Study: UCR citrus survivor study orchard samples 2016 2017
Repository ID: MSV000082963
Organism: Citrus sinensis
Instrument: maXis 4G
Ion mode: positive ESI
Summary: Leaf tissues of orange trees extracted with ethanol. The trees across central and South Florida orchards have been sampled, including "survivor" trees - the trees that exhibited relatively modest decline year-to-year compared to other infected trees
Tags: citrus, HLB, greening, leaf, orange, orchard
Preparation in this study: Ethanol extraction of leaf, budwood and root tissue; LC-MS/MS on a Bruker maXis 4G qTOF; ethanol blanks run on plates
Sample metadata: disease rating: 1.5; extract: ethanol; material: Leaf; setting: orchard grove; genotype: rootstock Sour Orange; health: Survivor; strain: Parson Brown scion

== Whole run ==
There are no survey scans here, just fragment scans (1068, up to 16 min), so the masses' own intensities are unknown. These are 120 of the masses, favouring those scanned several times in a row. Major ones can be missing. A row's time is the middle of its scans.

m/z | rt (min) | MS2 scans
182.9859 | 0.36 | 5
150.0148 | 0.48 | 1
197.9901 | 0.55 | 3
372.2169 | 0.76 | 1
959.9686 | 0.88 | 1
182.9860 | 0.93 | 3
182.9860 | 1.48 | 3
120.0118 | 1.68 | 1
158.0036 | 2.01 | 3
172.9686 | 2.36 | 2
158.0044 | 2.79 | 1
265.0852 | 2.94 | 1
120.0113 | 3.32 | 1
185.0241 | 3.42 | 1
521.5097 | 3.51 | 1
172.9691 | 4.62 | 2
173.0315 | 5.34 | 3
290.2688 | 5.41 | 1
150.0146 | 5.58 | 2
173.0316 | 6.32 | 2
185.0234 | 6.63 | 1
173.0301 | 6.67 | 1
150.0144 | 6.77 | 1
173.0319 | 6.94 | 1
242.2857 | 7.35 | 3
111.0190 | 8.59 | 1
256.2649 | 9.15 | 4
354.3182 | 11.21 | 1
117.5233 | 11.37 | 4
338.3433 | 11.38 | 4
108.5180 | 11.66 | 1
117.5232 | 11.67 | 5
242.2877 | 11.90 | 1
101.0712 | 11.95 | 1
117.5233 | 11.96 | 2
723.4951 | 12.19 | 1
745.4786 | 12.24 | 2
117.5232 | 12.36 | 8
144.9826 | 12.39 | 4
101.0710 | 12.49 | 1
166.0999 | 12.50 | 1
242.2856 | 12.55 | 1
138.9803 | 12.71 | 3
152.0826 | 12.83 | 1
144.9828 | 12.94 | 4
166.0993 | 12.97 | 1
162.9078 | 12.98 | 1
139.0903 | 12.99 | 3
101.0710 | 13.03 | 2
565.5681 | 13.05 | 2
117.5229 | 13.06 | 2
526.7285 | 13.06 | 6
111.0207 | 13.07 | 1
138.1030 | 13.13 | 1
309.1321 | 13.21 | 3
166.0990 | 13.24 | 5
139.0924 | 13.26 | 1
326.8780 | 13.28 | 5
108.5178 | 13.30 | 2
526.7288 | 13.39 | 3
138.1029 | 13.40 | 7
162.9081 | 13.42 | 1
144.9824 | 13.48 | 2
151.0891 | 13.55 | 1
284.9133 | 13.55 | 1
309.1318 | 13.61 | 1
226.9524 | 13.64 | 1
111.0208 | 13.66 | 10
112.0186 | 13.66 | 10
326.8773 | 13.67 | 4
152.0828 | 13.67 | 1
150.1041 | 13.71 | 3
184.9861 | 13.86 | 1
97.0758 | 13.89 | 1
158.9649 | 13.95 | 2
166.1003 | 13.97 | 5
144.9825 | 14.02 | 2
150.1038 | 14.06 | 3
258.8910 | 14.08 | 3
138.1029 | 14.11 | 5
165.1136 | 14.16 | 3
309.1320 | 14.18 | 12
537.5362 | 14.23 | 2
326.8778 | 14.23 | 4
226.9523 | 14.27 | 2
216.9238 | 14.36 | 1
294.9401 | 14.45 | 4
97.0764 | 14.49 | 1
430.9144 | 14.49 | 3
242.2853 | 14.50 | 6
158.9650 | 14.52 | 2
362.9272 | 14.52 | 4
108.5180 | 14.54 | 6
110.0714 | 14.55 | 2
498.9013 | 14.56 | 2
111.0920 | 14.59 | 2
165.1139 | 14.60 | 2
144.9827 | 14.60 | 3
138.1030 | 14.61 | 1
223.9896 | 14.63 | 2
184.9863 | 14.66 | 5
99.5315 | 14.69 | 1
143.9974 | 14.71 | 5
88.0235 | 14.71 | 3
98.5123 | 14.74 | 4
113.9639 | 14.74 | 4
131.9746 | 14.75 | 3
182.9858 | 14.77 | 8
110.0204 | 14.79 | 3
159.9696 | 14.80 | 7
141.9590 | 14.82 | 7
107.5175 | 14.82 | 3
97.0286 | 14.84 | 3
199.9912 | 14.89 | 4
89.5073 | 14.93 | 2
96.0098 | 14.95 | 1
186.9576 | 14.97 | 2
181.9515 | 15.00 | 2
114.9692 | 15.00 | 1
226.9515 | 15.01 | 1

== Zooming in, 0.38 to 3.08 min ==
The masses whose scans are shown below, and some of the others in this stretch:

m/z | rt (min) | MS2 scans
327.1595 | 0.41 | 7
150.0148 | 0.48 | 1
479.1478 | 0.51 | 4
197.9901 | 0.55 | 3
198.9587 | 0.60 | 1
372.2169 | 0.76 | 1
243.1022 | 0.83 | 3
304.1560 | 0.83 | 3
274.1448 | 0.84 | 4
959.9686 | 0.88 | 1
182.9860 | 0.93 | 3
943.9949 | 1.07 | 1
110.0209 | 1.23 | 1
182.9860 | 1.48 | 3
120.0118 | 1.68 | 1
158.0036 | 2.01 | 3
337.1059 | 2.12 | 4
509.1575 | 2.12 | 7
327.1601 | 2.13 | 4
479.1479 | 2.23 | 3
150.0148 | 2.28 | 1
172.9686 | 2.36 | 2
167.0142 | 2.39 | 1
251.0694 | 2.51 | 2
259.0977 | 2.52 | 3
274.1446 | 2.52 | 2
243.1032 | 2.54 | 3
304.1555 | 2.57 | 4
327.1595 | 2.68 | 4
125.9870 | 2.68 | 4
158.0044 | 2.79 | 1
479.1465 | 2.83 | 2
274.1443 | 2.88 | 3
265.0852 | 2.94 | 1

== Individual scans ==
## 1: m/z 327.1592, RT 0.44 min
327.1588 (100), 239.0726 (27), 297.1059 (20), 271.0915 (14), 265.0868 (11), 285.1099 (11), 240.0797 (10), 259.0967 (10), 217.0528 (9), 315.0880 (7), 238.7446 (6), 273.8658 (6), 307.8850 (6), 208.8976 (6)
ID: Neutral losses: C5H8 to 259.0967. Best ion formula, uncertain: C20H23O4+.

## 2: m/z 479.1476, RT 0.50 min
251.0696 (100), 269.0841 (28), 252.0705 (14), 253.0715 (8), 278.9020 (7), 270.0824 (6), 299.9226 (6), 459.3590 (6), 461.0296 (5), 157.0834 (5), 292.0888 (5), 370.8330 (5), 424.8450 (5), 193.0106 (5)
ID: Best ion formula, uncertain: C28H24NaO6+. A better scan would help confirm this. Confidence 0.89.

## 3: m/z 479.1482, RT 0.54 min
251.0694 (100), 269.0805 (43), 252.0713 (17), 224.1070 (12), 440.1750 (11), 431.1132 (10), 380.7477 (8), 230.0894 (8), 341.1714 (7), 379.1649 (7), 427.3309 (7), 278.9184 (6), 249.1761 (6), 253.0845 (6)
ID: Ion formula C28H24NaO6+; adduct and structure open. A better scan would help confirm this. Confidence 0.97.

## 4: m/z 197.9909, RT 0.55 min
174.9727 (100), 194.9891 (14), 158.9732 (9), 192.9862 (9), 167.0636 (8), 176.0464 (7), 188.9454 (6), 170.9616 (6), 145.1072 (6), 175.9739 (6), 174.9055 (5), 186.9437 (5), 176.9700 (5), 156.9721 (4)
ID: Likely inorganic or metal-containing ion. Confidence 0.80.

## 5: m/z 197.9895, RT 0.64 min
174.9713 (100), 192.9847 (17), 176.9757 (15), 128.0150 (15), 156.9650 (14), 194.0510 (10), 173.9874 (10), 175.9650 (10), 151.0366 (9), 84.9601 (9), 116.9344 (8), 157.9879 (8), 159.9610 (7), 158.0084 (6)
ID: Likely inorganic or metal-containing ion. Confidence 0.80.

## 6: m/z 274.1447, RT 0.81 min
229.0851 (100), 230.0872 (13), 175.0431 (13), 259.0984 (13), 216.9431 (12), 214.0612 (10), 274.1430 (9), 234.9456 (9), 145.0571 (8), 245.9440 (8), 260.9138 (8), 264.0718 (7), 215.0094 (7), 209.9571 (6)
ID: Neutral losses: C2H7N to 229.0851. Best ion formula, uncertain: C16H20NO3+. Confidence 0.54.

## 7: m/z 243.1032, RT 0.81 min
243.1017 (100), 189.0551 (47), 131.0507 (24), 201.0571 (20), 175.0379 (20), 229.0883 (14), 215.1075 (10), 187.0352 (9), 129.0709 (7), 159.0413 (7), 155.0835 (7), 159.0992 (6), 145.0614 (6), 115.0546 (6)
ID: Neutral losses: CO to 215.1075, C3H6 to 201.0571. Ion formula C15H15O3+; adduct and structure open. A better scan would help confirm this.

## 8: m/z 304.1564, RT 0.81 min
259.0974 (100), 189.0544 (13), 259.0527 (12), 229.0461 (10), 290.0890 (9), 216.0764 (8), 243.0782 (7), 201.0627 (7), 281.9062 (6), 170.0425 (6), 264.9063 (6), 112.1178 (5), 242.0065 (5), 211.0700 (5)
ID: Neutral losses: C2H7N to 259.0974. Best ion formula, uncertain: C17H22NO4+. A better scan would help confirm this. Confidence 0.82.

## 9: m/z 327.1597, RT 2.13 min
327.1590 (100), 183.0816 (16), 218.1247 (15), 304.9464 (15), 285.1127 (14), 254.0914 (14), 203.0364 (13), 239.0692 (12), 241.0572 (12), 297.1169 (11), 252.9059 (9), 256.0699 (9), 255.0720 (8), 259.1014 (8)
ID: Neutral losses: C3H6 to 285.1127. Best ion formula, uncertain: C20H23O4+.

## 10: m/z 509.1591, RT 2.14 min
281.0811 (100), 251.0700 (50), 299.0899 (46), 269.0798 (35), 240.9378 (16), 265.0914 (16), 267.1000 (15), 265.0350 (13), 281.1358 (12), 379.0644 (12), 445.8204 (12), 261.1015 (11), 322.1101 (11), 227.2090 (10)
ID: Candidate ion formulas, none certain: C19H29N2O14+ 0.09.

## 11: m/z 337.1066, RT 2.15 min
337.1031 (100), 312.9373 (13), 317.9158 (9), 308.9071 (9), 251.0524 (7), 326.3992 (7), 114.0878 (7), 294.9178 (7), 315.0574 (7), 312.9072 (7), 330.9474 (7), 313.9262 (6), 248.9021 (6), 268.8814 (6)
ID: Best ion formula, uncertain: C18H18NaO5+. This ion alone may not settle the call.

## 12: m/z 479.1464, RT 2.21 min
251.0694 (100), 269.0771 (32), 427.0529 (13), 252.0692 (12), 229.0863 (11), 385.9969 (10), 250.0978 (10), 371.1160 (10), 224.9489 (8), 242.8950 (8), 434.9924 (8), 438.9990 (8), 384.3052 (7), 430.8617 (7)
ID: Ion formula C28H24NaO6+; adduct and structure open. A better scan would help confirm this. Confidence 0.97.

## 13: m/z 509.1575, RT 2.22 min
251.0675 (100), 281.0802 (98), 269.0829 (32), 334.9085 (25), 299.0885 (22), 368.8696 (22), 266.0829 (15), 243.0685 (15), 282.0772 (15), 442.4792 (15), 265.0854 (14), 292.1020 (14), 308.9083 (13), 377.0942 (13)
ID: Tentatively Limonin, CC1(C)OC2CC(=O)OCC23C1CC(=O)C1(C)C3CCC2(C)C(c3ccoc3)OC(=O)C3OC321 or a related isomer (C26H30O8, [M+K]+). This ion alone may not settle the call. Confidence 0.61.

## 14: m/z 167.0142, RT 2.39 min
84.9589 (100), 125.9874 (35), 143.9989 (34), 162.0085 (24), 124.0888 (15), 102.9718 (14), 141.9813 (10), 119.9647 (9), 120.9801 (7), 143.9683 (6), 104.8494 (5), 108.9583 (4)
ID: Reads as manganese adduct ion (MnC6H10NO+). Confidence 0.63.

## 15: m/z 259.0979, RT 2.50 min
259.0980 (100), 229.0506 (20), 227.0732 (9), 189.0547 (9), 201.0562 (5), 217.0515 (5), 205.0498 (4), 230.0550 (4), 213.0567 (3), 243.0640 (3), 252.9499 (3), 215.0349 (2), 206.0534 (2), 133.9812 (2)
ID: Neutral losses: C3H6 to 217.0515, C2H6O to 213.0567. Ion formula C15H15O4+; adduct and structure open. A better scan would help confirm this. Confidence 0.97.
Ranked candidates for C15H14O4 [M+H]+: Xanthoxyletin, COc1c2c(cc3oc(=O)ccc13)OC(C)(C)C=C2 (0.21); Alloxanthoxyletin, COc1cc2oc(=O)ccc2c2c1C=CC(C)(C)O2 (0.07); 4-methoxy-8,8-dimethylpyrano[2,3-f]chromen-2-one, COc1cc(=O)oc2c3c(ccc12)OC(C)(C)C=C3 (0.06); 5-Methoxyseselin, COc1cc2c(c3oc(=O)ccc13)C=CC(C)(C)O2 (0.05); not listed (0.61)

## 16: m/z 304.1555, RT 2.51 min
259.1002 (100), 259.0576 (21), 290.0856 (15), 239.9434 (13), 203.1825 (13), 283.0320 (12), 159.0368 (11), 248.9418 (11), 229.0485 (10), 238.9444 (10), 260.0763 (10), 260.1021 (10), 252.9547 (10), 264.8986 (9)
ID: Best ion formula, uncertain: C17H22NO4+. A better scan would help confirm this. Much of the strong signal is not assigned to this ion.

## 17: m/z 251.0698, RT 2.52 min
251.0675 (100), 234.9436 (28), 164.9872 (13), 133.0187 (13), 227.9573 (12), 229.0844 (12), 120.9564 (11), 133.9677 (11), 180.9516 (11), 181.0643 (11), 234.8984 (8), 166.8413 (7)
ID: Best ion formula, uncertain: C14H12NaO3+. This ion alone may not settle the call. Much of the strong signal is not assigned to this ion.

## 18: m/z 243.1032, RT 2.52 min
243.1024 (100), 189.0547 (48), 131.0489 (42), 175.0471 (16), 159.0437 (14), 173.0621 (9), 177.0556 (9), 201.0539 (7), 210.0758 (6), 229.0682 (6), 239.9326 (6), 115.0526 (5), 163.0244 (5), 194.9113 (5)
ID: C15H15O3+; most likely C15H14O3 as [M+H]+. No structure assigned. Confidence 0.77. Class: Coumarins and derivatives.

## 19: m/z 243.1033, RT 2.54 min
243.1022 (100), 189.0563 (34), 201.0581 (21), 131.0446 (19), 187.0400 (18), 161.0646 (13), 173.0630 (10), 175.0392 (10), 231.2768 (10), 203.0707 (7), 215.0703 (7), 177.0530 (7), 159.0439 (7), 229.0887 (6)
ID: Neutral losses: C2H4 to 215.0703, C4H8 to 187.0400, C5H8 to 175.0392. Ion formula C15H15O3+; adduct and structure open. A better scan would help confirm this.

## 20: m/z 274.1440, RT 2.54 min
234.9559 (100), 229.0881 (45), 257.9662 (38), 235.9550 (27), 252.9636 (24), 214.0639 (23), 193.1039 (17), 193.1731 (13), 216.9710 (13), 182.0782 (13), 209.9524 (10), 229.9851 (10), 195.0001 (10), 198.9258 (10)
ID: Ion formula C16H20NO3+; adduct and structure open. A better scan would help confirm this. Much of the strong signal is not assigned to this ion.

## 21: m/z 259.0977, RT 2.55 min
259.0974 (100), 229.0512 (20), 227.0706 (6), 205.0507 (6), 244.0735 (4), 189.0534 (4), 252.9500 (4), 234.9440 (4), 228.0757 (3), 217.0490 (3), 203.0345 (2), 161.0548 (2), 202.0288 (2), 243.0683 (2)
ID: Neutral losses: CH4O to 227.0706, C3H6 to 217.0490, C4H8 to 203.0345. Fragment formulas: 229.0512 C13H9O4+, 227.0706 C14H11O3+. C15H15O4+; most likely C15H14O4 as [M+H]+. No structure assigned. Confidence 0.87.
Ranked candidates for C15H14O4 [M+H]+: Xanthoxyletin, COc1c2c(cc3oc(=O)ccc13)OC(C)(C)C=C2 (0.24); 5-Methoxyseselin, COc1cc2c(c3oc(=O)ccc13)C=CC(C)(C)O2 (0.07); not listed (0.69)

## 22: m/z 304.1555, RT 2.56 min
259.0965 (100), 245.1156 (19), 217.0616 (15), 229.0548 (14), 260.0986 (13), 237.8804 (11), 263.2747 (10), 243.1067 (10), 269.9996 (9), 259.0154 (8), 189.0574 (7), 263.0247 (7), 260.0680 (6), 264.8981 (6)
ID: Neutral losses: C2H7N to 259.0965. Best ion formula, uncertain: C17H22NO4+. A better scan would help confirm this. Confidence 0.80.

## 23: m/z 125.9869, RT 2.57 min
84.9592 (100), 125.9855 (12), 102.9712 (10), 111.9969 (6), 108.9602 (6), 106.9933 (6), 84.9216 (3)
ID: Reads as calcium adduct ion (CaC3H4NO2+). Confidence 0.85.

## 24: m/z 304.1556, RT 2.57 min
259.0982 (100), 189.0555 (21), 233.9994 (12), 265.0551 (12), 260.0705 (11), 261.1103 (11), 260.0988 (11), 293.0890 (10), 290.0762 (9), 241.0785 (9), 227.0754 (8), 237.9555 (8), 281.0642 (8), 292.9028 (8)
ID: Neutral losses: C2H7N to 259.0982. Best ion formula, uncertain: C17H22NO4+. A better scan would help confirm this. Confidence 0.79.

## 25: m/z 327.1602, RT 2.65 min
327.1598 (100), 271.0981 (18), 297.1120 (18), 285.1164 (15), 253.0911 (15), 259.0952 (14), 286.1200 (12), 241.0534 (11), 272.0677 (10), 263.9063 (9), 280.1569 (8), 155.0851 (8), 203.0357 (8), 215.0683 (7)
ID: Neutral losses: C4H8 to 271.0981. Assigned product ions: 297.1120 C18H17O4+, 271.0981 C16H15O4+, 259.0952 C15H15O4+. C20H23O4+; most likely C20H22O4 as [M+H]+. No structure assigned.

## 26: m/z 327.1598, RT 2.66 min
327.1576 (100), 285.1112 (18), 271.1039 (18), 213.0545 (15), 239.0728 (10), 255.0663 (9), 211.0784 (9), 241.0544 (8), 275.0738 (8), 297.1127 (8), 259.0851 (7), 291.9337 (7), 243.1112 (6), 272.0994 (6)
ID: Neutral losses: C3H6 to 285.1112. Best ion formula, uncertain: C20H23O4+. A better scan would help confirm this.

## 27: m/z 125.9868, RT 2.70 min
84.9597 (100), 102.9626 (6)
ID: Likely inorganic or metal-containing ion. Confidence 0.80.

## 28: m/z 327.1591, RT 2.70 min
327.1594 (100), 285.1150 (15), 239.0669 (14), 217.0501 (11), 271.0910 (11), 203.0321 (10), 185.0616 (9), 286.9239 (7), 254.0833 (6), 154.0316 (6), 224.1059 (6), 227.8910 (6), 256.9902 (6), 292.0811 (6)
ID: Best ion formula, uncertain: C20H23O4+.

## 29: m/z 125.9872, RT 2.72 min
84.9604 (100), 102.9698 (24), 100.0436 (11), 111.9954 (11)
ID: Likely inorganic or metal-containing ion. Confidence 0.80.

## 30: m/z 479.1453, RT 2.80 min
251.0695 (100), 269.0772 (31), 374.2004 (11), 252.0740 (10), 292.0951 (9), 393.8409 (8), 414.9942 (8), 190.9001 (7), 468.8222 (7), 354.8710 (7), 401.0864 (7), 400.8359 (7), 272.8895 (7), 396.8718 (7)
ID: Ion formula C28H24NaO6+; adduct and structure open. A better scan would help confirm this. Confidence 0.96.

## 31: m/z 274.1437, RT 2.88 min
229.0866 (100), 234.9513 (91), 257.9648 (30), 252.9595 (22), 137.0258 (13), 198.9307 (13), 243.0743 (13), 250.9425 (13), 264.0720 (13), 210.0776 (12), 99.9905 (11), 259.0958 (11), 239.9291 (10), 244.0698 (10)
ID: Neutral losses: C2H7N to 229.0866. Best ion formula, uncertain: C16H20NO3+. Much of the strong signal is not assigned to this ion.

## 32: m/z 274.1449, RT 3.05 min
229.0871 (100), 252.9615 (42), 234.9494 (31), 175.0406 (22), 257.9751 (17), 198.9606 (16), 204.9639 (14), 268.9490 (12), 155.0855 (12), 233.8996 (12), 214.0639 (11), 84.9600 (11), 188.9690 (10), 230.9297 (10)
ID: Neutral losses: C2H7N to 229.0871. Ion formula C16H20NO3+; adduct and structure open. A better scan would help confirm this. Much of the strong signal is not assigned to this ion.

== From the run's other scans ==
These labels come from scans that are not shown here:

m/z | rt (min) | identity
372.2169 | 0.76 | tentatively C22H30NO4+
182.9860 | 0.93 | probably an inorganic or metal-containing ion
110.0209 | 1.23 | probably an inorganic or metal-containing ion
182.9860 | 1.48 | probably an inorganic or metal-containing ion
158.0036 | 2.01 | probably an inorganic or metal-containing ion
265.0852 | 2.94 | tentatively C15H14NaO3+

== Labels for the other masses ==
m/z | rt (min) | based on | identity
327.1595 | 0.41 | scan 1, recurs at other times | tentatively C20H23O4+ (perhaps background, or a peak's tail)
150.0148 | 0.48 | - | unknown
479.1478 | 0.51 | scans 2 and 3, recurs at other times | tentatively C28H24NaO6+ (perhaps background, or a peak's tail)
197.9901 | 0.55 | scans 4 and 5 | probably an inorganic or metal-containing ion
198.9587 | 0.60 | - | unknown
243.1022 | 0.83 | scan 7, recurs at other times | probably C15H15O3+ (perhaps background, or a peak's tail)
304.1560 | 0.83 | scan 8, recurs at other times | tentatively C17H22NO4+ (perhaps background, or a peak's tail)
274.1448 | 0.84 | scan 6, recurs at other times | tentatively C16H20NO3+ (perhaps background, or a peak's tail)
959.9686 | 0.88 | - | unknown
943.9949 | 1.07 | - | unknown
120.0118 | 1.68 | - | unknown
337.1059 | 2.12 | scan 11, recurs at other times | tentatively C18H18NaO5+ (perhaps background, or a peak's tail)
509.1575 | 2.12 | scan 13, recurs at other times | tentatively Limonin or an isomer, C26H30O8 [M+K]+ (perhaps background, or a peak's tail)
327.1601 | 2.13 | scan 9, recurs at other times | tentatively C20H23O4+ (perhaps background, or a peak's tail)
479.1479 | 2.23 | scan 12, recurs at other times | probably C28H24NaO6+ (perhaps background, or a peak's tail)
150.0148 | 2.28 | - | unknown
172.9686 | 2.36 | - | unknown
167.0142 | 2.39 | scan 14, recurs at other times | probably a manganese adduct ion (perhaps background, or a peak's tail)
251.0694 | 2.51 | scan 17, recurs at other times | tentatively C14H12NaO3+ (the spectrum may be mixed) (perhaps background, or a peak's tail)
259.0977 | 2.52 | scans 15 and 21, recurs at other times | probably C15H14O4 [M+H]+ (perhaps background, or a peak's tail)
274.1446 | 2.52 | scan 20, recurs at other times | probably C16H20NO3+ (the spectrum may be mixed) (perhaps background, or a peak's tail)
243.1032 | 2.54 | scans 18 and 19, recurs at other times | probably C15H14O3 [M+H]+ (perhaps background, or a peak's tail)
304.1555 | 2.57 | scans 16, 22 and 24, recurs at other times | tentatively C17H22NO4+ (the spectrum may be mixed) (perhaps background, or a peak's tail)
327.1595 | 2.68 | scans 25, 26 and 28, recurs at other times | probably C20H22O4 [M+H]+ (perhaps background, or a peak's tail)
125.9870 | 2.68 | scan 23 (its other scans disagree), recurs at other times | probably a calcium adduct ion (perhaps background, or a peak's tail)
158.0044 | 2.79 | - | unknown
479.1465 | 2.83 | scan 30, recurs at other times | probably C28H24NaO6+ (perhaps background, or a peak's tail)
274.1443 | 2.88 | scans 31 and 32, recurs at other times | tentatively C16H20NO3+ (the spectrum may be mixed) (perhaps background, or a peak's tail)